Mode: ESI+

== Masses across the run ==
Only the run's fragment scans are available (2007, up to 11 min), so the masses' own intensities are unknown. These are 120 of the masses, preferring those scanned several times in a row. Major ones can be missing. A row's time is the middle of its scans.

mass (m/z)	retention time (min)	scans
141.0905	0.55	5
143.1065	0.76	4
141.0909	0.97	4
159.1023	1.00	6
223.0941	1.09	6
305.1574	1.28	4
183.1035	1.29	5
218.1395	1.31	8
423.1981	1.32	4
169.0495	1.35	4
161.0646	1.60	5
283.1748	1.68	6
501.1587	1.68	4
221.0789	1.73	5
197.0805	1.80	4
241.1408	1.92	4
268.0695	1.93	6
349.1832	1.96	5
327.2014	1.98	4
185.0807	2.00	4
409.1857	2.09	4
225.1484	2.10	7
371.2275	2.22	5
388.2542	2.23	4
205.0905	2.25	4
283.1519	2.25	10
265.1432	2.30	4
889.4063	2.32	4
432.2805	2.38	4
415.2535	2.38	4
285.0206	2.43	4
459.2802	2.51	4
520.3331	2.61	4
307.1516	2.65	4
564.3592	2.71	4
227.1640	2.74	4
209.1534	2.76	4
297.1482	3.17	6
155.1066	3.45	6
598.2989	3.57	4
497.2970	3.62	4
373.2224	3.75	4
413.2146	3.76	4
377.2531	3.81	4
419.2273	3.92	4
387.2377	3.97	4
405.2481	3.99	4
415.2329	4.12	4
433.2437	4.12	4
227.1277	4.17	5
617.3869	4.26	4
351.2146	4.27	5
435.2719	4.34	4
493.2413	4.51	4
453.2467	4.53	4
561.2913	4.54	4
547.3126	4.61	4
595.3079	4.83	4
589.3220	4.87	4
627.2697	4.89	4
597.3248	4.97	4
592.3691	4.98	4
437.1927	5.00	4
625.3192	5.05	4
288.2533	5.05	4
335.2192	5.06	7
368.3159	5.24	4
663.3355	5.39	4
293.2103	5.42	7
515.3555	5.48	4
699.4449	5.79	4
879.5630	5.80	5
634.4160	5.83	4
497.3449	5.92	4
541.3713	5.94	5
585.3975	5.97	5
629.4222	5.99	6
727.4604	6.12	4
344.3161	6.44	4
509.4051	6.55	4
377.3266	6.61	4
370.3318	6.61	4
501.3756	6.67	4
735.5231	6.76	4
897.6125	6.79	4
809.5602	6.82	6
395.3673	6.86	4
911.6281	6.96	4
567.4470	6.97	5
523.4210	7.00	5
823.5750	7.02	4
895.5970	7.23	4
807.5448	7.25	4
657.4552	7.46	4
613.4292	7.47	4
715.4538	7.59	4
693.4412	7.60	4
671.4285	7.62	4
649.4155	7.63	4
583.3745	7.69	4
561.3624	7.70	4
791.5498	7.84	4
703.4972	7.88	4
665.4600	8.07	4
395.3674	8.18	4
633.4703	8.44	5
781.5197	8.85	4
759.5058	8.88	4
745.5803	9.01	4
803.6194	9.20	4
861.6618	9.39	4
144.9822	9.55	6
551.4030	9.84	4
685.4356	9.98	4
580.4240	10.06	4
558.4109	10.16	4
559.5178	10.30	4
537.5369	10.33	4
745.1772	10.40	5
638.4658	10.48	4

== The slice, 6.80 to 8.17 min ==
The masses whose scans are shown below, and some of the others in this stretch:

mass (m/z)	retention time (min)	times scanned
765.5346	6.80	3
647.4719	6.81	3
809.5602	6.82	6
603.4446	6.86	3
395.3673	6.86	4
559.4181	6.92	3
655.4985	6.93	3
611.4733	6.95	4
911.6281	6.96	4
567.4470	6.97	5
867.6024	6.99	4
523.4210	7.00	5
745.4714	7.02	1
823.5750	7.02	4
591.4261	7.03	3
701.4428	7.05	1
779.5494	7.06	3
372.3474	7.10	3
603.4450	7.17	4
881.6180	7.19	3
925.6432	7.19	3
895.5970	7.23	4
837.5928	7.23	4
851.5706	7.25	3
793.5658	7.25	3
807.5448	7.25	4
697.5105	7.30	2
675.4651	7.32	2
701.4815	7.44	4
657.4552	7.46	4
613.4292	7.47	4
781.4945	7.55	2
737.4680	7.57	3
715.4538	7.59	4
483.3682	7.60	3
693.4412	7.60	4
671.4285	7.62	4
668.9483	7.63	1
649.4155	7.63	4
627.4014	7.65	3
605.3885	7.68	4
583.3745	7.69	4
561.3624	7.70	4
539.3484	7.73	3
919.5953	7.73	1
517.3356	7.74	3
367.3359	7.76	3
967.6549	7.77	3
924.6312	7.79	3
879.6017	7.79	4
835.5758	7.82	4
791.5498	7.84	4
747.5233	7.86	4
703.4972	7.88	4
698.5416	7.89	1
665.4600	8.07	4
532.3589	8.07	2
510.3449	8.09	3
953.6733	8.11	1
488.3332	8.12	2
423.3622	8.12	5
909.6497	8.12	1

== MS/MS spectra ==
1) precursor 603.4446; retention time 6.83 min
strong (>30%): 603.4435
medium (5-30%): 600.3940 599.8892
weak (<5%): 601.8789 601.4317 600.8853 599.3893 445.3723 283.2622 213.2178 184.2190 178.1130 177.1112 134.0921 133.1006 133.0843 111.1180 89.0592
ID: Low-mass fragments fit 133.1006 C10H13+, 89.0592 C4H9O2+. Possible markers: 89.0592 (polyethylene glycol unit).

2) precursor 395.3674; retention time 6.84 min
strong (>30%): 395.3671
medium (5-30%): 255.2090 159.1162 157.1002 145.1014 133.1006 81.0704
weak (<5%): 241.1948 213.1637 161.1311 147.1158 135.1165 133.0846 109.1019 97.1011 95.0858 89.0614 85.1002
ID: Ion formula probably C29H47+. (p = 0.88). Class: Steroids and steroid derivatives.
Possible structures (probability): Ikshusterol, CCC(CCC(C)C1CCC2C3C(O)C=C4CC(O)CCC4(C)C3CCC12C)C(C)C as [M+H-2H2O]+: 0.19; Stigmast-4-ene-3,6-diol, CCC(CCC(C)C1CCC2C3CC(O)C4=CC(O)CCC4(C)C3CCC12C)C(C)C as [M+H-2H2O]+: 0.04; CCC(CCC(C)C1CCC2C3C=CC4=CC=CCC4(C)C3CCC12C)C(C)C as [M+H]+: 0.04; something else: 0.73
Annotated peaks: m/z 81.0704 C6H9+; m/z 85.1002 C6H13+; m/z 95.0858 C7H11+; m/z 97.1011 C7H13+; m/z 109.1019 C8H13+; m/z 133.1006 C10H13+; m/z 135.1165 C10H15+; m/z 145.1014 C11H13+; m/z 147.1158 C11H15+; m/z 157.1002 C12H13+; m/z 159.1162 C12H15+; m/z 213.1637 C16H21+; m/z 241.1948 C18H25+; m/z 395.3671 precursor

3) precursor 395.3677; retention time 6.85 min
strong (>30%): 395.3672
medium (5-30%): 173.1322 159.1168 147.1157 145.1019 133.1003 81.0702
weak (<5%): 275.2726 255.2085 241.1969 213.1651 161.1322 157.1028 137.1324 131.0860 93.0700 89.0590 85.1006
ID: Ion formula probably C29H47+. (p = 0.88). Class: Steroids and steroid derivatives.
Possible structures (probability): Ikshusterol, CCC(CCC(C)C1CCC2C3C(O)C=C4CC(O)CCC4(C)C3CCC12C)C(C)C as [M+H-2H2O]+: 0.19; Stigmast-4-ene-3,6-diol, CCC(CCC(C)C1CCC2C3CC(O)C4=CC(O)CCC4(C)C3CCC12C)C(C)C as [M+H-2H2O]+: 0.04; CCC(CCC(C)C1CCC2C3C=CC4=CC=CCC4(C)C3CCC12C)C(C)C as [M+H]+: 0.04; something else: 0.73
Annotated peaks: m/z 81.0702 C6H9+; m/z 85.1006 C6H13+; m/z 93.0700 C7H9+; m/z 131.0860 C10H11+; m/z 133.1003 C10H13+; m/z 137.1324 C10H17+; m/z 145.1019 C11H13+; m/z 159.1168 C12H15+; m/z 161.1322 C12H17+; m/z 173.1322 C13H17+; m/z 275.2726 C20H35+; m/z 395.3672 precursor

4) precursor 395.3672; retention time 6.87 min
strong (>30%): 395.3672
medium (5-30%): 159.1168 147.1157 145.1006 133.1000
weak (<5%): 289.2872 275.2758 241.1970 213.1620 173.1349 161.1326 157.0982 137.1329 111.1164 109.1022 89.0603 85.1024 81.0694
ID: Ion formula C29H47+; adduct and structure open. This scan alone may not settle the call. (p = 0.93).
Annotated peaks: m/z 81.0694 C6H9+; m/z 111.1164 C8H15+; m/z 137.1329 C10H17+; m/z 145.1006 C11H13+; m/z 147.1157 C11H15+; m/z 159.1168 C12H15+; m/z 161.1326 C12H17+; m/z 395.3672 precursor

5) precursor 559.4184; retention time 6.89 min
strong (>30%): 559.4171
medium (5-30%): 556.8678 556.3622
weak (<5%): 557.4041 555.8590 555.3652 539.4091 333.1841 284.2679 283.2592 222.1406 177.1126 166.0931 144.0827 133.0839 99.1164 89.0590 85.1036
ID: Low-mass fragments fit 99.1164 C7H15+, 89.0590 C4H9O2+. Possible markers: 89.0590 (polyethylene glycol unit).

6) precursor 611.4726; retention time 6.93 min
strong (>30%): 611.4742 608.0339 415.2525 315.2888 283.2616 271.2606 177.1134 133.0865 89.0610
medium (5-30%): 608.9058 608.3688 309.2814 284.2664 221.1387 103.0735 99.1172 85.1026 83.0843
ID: Ion formula probably C32H67O10+. This scan alone may not settle the call.

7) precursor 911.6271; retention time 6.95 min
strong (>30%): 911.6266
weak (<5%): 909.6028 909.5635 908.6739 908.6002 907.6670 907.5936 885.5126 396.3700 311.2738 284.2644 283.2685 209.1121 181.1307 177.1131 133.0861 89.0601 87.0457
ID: Low-mass fragments fit 133.0861 C6H13O3+, 89.0601 C4H9O2+. Possible markers: 133.0861 (polyethylene glycol unit), 89.0601 (polyethylene glycol unit).

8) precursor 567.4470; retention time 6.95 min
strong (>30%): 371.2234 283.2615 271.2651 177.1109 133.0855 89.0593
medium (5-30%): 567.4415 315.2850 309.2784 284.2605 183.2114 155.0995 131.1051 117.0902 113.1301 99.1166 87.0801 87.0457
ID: Likely formula C30H62O9 ([M+H]+, ion C30H63O9+).

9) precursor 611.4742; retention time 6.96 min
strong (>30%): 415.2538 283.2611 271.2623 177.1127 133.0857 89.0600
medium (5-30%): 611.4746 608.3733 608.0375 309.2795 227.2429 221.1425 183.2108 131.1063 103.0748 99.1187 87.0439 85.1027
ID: Likely formula C32H66O10 ([M+H]+, ion C32H67O10+). (p = 0.84).
Possible structures for C32H66O10 [M+H]+ (probability): CCCCCCCCCCCCCCOCCOCCOCCOCCOCCOCCOCCOCCOCCO: 0.21; something else: 0.79
Annotated peaks: m/z 87.0439 C4H7O2+; m/z 89.0600 C4H9O2+; m/z 103.0748 C5H11O2+; m/z 131.1063 C7H15O2+; m/z 133.0857 C6H13O3+; m/z 177.1127 C8H17O4+; m/z 183.2108 C13H27+; m/z 271.2623 C17H35O2+; m/z 309.2795 C20H37O2+; m/z 415.2538 C18H39O10+; m/z 611.4746 precursor

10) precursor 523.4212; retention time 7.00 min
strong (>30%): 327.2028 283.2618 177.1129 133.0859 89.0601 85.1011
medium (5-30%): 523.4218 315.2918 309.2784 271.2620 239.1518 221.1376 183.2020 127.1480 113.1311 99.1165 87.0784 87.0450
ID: Likely formula C28H58O8 ([M+H]+, ion C28H59O8+). (p = 0.90). Class: Organooxygen compounds.
Possible structures for C28H58O8 [M+H]+ (probability): CCCCCCCCCCCCCCOCCOCCOCCOCCOCCOCCOCCO: 0.26; CCCCCCCCCCCCCOCCOCCOCCOCCOCCOCCOCCOC: 0.12; something else: 0.62
Annotated peaks: m/z 85.1011 C6H13+; m/z 99.1165 C7H15+; m/z 127.1480 C9H19+; m/z 271.2620 C17H35O2+; m/z 283.2618 C18H35O2+; m/z 523.4218 precursor

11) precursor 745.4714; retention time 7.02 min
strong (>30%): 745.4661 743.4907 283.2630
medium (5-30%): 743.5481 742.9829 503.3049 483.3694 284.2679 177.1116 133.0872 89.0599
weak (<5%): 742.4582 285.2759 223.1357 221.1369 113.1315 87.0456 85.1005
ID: Low-mass fragments fit 89.0599 C4H9O2+, 85.1005 C6H13+. Possible markers: 89.0599 (polyethylene glycol unit).

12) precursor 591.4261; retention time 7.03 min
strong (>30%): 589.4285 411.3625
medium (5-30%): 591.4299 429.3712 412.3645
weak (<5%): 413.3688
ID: Likely formula C35H58O7 ([M+H]+, ion C35H59O7+). Some main peaks are unassigned, so the spectrum may be mixed.

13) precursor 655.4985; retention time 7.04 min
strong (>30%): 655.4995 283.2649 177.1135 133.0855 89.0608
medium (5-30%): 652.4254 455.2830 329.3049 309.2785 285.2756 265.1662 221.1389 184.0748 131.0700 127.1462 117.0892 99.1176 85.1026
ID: Ion formula probably C34H71O11+. This scan alone may not settle the call.

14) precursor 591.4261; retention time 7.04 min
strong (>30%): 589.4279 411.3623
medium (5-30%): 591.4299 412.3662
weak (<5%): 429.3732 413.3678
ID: Likely formula C35H58O7 ([M+H]+, ion C35H59O7+). Some main peaks are unassigned, so the spectrum may be mixed.

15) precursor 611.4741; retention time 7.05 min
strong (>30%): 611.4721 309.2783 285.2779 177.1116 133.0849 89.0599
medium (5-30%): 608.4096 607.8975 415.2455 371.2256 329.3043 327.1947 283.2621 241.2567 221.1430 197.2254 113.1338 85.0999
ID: Likely formula C32H66O10 ([M+H]+, ion C32H67O10+). (p = 0.77). Class: Organooxygen compounds.
Possible structures for C32H66O10 [M+H]+ (probability): CCCCCCCCCCCCCCOCCOCCOCCOCCOCCOCCOCCOCCOCCO: 0.43; CCCCCCCCCCCCOCC(C)OCC(C)OCCOCCOCCOCCOCCOCCOCCO: 0.04; something else: 0.53
Annotated peaks: m/z 89.0599 C4H9O2+; m/z 133.0849 C6H13O3+; m/z 177.1116 C8H17O4+; m/z 197.2254 C14H29+; m/z 283.2621 C18H35O2+; m/z 285.2779 C18H37O2+; m/z 309.2783 C20H37O2+; m/z 329.3043 C20H41O3+; m/z 371.2256 C16H35O9+; m/z 611.4721 precursor

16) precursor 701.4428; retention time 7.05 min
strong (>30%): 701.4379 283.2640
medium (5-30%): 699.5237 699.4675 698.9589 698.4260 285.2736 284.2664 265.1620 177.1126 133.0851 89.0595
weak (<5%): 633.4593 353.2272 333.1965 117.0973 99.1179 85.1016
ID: Low-mass fragments fit 89.0595 C4H9O2+, 85.1016 C6H13+. Possible markers: 89.0595 (polyethylene glycol unit).

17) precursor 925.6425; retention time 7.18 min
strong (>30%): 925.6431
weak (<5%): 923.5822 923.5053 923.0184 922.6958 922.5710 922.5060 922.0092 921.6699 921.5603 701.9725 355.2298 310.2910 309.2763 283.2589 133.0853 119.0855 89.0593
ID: Low-mass fragments fit 119.0855 C9H11+, 89.0593 C4H9O2+. Possible markers: 89.0593 (polyethylene glycol unit).

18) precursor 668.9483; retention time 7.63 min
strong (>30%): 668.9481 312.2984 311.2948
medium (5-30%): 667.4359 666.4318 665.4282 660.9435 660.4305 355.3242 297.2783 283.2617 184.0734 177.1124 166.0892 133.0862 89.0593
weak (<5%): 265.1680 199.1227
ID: Low-mass fragments fit 133.0862 C6H13O3+, 89.0593 C4H9O2+. Possible markers: 89.0593 (polyethylene glycol unit).

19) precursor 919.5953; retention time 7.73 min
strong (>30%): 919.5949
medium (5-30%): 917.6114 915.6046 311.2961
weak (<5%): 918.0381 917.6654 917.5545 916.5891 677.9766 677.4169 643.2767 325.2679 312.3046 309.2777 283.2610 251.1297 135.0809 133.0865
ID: Low-mass fragments fit 135.0809 C9H11O+, 133.0865 C6H13O3+. Possible markers: 133.0865 (polyethylene glycol unit).

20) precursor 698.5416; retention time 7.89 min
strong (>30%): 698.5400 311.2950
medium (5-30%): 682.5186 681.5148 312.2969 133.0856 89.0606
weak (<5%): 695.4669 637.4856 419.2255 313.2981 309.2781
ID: Likely CCCCCCCCCCCCCCCCCC(=O)OCCOCCOCCOCCOCCOCCOCCOCCOCCO or a close isomer (C36H72O11, [M+NH4]+). (p = 0.70). Class: Fatty Acyls.
Annotated peaks: m/z 89.0606 C4H9O2+; m/z 133.0856 C6H13O3+; m/z 311.2950 C20H39O2+; m/z 681.5148 C36H73O11+ (NH3 lost); m/z 698.5400 precursor

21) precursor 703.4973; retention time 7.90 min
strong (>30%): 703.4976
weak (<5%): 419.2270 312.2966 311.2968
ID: Comes out with scan 20, and together they fit one molecule, C36H72O11, as [M+NH4]+ there and [M+Na]+ here. So this ion is probably C36H72NaO11+.

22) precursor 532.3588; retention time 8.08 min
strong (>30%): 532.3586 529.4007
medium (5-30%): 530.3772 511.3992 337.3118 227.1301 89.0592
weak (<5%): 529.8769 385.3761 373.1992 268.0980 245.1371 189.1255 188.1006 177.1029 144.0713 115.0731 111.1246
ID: Low-mass fragments fit 89.0592 C4H9O2+. Possible markers: 89.0592 (polyethylene glycol unit).

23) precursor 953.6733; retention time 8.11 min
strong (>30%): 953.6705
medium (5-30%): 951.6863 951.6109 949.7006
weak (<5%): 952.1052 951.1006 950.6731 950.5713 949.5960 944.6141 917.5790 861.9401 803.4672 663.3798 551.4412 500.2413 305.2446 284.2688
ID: Ion formula probably C48H98NaO16+. This ion alone may not settle the call.

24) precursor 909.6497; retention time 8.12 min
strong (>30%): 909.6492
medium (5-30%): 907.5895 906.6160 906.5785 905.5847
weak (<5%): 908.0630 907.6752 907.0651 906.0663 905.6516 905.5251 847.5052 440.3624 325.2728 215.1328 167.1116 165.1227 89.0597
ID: Ion formula probably C46H94NaO15+. This ion alone may not settle the call.

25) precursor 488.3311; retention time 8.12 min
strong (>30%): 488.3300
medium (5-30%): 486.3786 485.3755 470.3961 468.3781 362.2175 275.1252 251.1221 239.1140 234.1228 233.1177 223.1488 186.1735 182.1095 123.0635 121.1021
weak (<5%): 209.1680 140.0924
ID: Low-mass fragments fit 140.0924 C5H10N5+.

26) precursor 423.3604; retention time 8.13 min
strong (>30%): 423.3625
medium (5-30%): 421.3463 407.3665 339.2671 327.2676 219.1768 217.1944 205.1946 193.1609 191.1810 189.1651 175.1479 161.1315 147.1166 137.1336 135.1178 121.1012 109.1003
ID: Ion formula C30H47O+; adduct and structure open. This scan alone may not settle the call.

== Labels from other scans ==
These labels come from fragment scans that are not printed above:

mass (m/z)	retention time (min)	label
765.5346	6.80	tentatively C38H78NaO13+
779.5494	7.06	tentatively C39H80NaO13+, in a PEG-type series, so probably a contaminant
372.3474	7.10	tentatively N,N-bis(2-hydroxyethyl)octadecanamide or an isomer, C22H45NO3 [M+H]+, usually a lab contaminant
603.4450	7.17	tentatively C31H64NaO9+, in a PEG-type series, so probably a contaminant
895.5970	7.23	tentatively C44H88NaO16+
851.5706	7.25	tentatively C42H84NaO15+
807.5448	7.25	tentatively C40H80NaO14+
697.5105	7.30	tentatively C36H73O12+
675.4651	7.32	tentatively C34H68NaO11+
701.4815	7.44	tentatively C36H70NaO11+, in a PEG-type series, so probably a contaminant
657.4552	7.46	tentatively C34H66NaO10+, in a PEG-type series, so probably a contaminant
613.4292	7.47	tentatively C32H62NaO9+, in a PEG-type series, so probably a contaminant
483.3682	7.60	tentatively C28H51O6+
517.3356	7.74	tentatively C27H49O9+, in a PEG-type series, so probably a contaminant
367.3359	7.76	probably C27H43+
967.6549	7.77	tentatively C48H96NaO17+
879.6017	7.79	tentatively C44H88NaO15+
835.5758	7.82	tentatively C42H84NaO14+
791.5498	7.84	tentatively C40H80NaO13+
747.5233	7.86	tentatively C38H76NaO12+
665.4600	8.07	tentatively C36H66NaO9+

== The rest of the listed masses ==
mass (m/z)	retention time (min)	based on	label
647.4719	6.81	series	likely an ethoxylated polymer, in a series 44.026 Da apart in neutral mass
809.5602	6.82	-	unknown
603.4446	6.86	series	likely an ethoxylated polymer, in a series 44.026 Da apart in neutral mass
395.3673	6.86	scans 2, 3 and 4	tentatively C29H47+
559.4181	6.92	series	likely an ethoxylated polymer, in a series 44.026 Da apart in neutral mass
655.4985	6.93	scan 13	tentatively C34H71O11+, in a PEG-type series, so probably a contaminant
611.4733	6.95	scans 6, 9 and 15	probably C32H66O10 [M+H]+, in a PEG-type series, so probably a contaminant
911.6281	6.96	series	likely an ethoxylated polymer, in a series 44.026 Da apart in neutral mass
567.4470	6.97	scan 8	probably C30H62O9 [M+H]+, in a PEG-type series, so probably a contaminant
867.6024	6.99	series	likely an ethoxylated polymer, in a series 44.026 Da apart in neutral mass
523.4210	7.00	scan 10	probably C28H58O8 [M+H]+, in a PEG-type series, so probably a contaminant
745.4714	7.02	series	likely an ethoxylated polymer, in a series 44.026 Da apart in neutral mass
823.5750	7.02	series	likely an ethoxylated polymer, in a series 44.026 Da apart in neutral mass
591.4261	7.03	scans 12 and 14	probably C35H58O7 [M+H]+ (the spectrum may be mixed)
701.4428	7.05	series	likely an ethoxylated polymer, in a series 44.026 Da apart in neutral mass
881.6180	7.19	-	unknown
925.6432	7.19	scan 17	unknown
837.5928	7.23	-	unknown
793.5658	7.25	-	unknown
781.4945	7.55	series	likely an ethoxylated polymer, in a series 44.026 Da apart in neutral mass
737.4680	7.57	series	likely an ethoxylated polymer, in a series 44.026 Da apart in neutral mass
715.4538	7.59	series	likely an ethoxylated polymer, in a series 44.026 Da apart in neutral mass
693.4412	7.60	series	likely an ethoxylated polymer, in a series 44.026 Da apart in neutral mass
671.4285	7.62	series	likely an ethoxylated polymer, in a series 44.026 Da apart in neutral mass
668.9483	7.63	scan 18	unknown
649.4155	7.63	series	likely an ethoxylated polymer, in a series 44.026 Da apart in neutral mass
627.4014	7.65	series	likely an ethoxylated polymer, in a series 44.026 Da apart in neutral mass
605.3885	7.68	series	likely an ethoxylated polymer, in a series 44.026 Da apart in neutral mass
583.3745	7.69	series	likely an ethoxylated polymer, in a series 44.026 Da apart in neutral mass
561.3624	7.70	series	likely an ethoxylated polymer, in a series 44.026 Da apart in neutral mass
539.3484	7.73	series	likely an ethoxylated polymer, in a series 44.026 Da apart in neutral mass
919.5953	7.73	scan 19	unknown
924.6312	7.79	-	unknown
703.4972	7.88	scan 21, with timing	probably [M+Na]+ of the molecule that gives 698.5416 (C36H72O11), usually a lab contaminant
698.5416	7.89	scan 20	likely CCCCCCCCCCCCCCCCCC(=O)OCCOCCOCCOCCOCCOCCOCCOCCOCCO or an isomer, C36H72O11 [M+NH4]+, usually a lab contaminant
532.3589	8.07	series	likely an ethoxylated polymer, in a series 44.026 Da apart in neutral mass
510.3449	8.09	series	likely an ethoxylated polymer, in a series 44.026 Da apart in neutral mass
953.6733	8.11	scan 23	tentatively C48H98NaO16+
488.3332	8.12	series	likely an ethoxylated polymer, in a series 44.026 Da apart in neutral mass
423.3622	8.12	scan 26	probably C30H47O+
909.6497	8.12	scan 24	tentatively C46H94NaO15+

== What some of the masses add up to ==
- At 7.89 min, 2 masses probably come from one molecule, likely CCCCCCCCCCCCCCCCCC(=O)OCCOCCOCCOCCOCCOCCOCCOCCOCCO or an isomer (C36H72O11), usually a lab contaminant: 698.5416 [M+NH4]+ and 703.4972 [M+Na]+.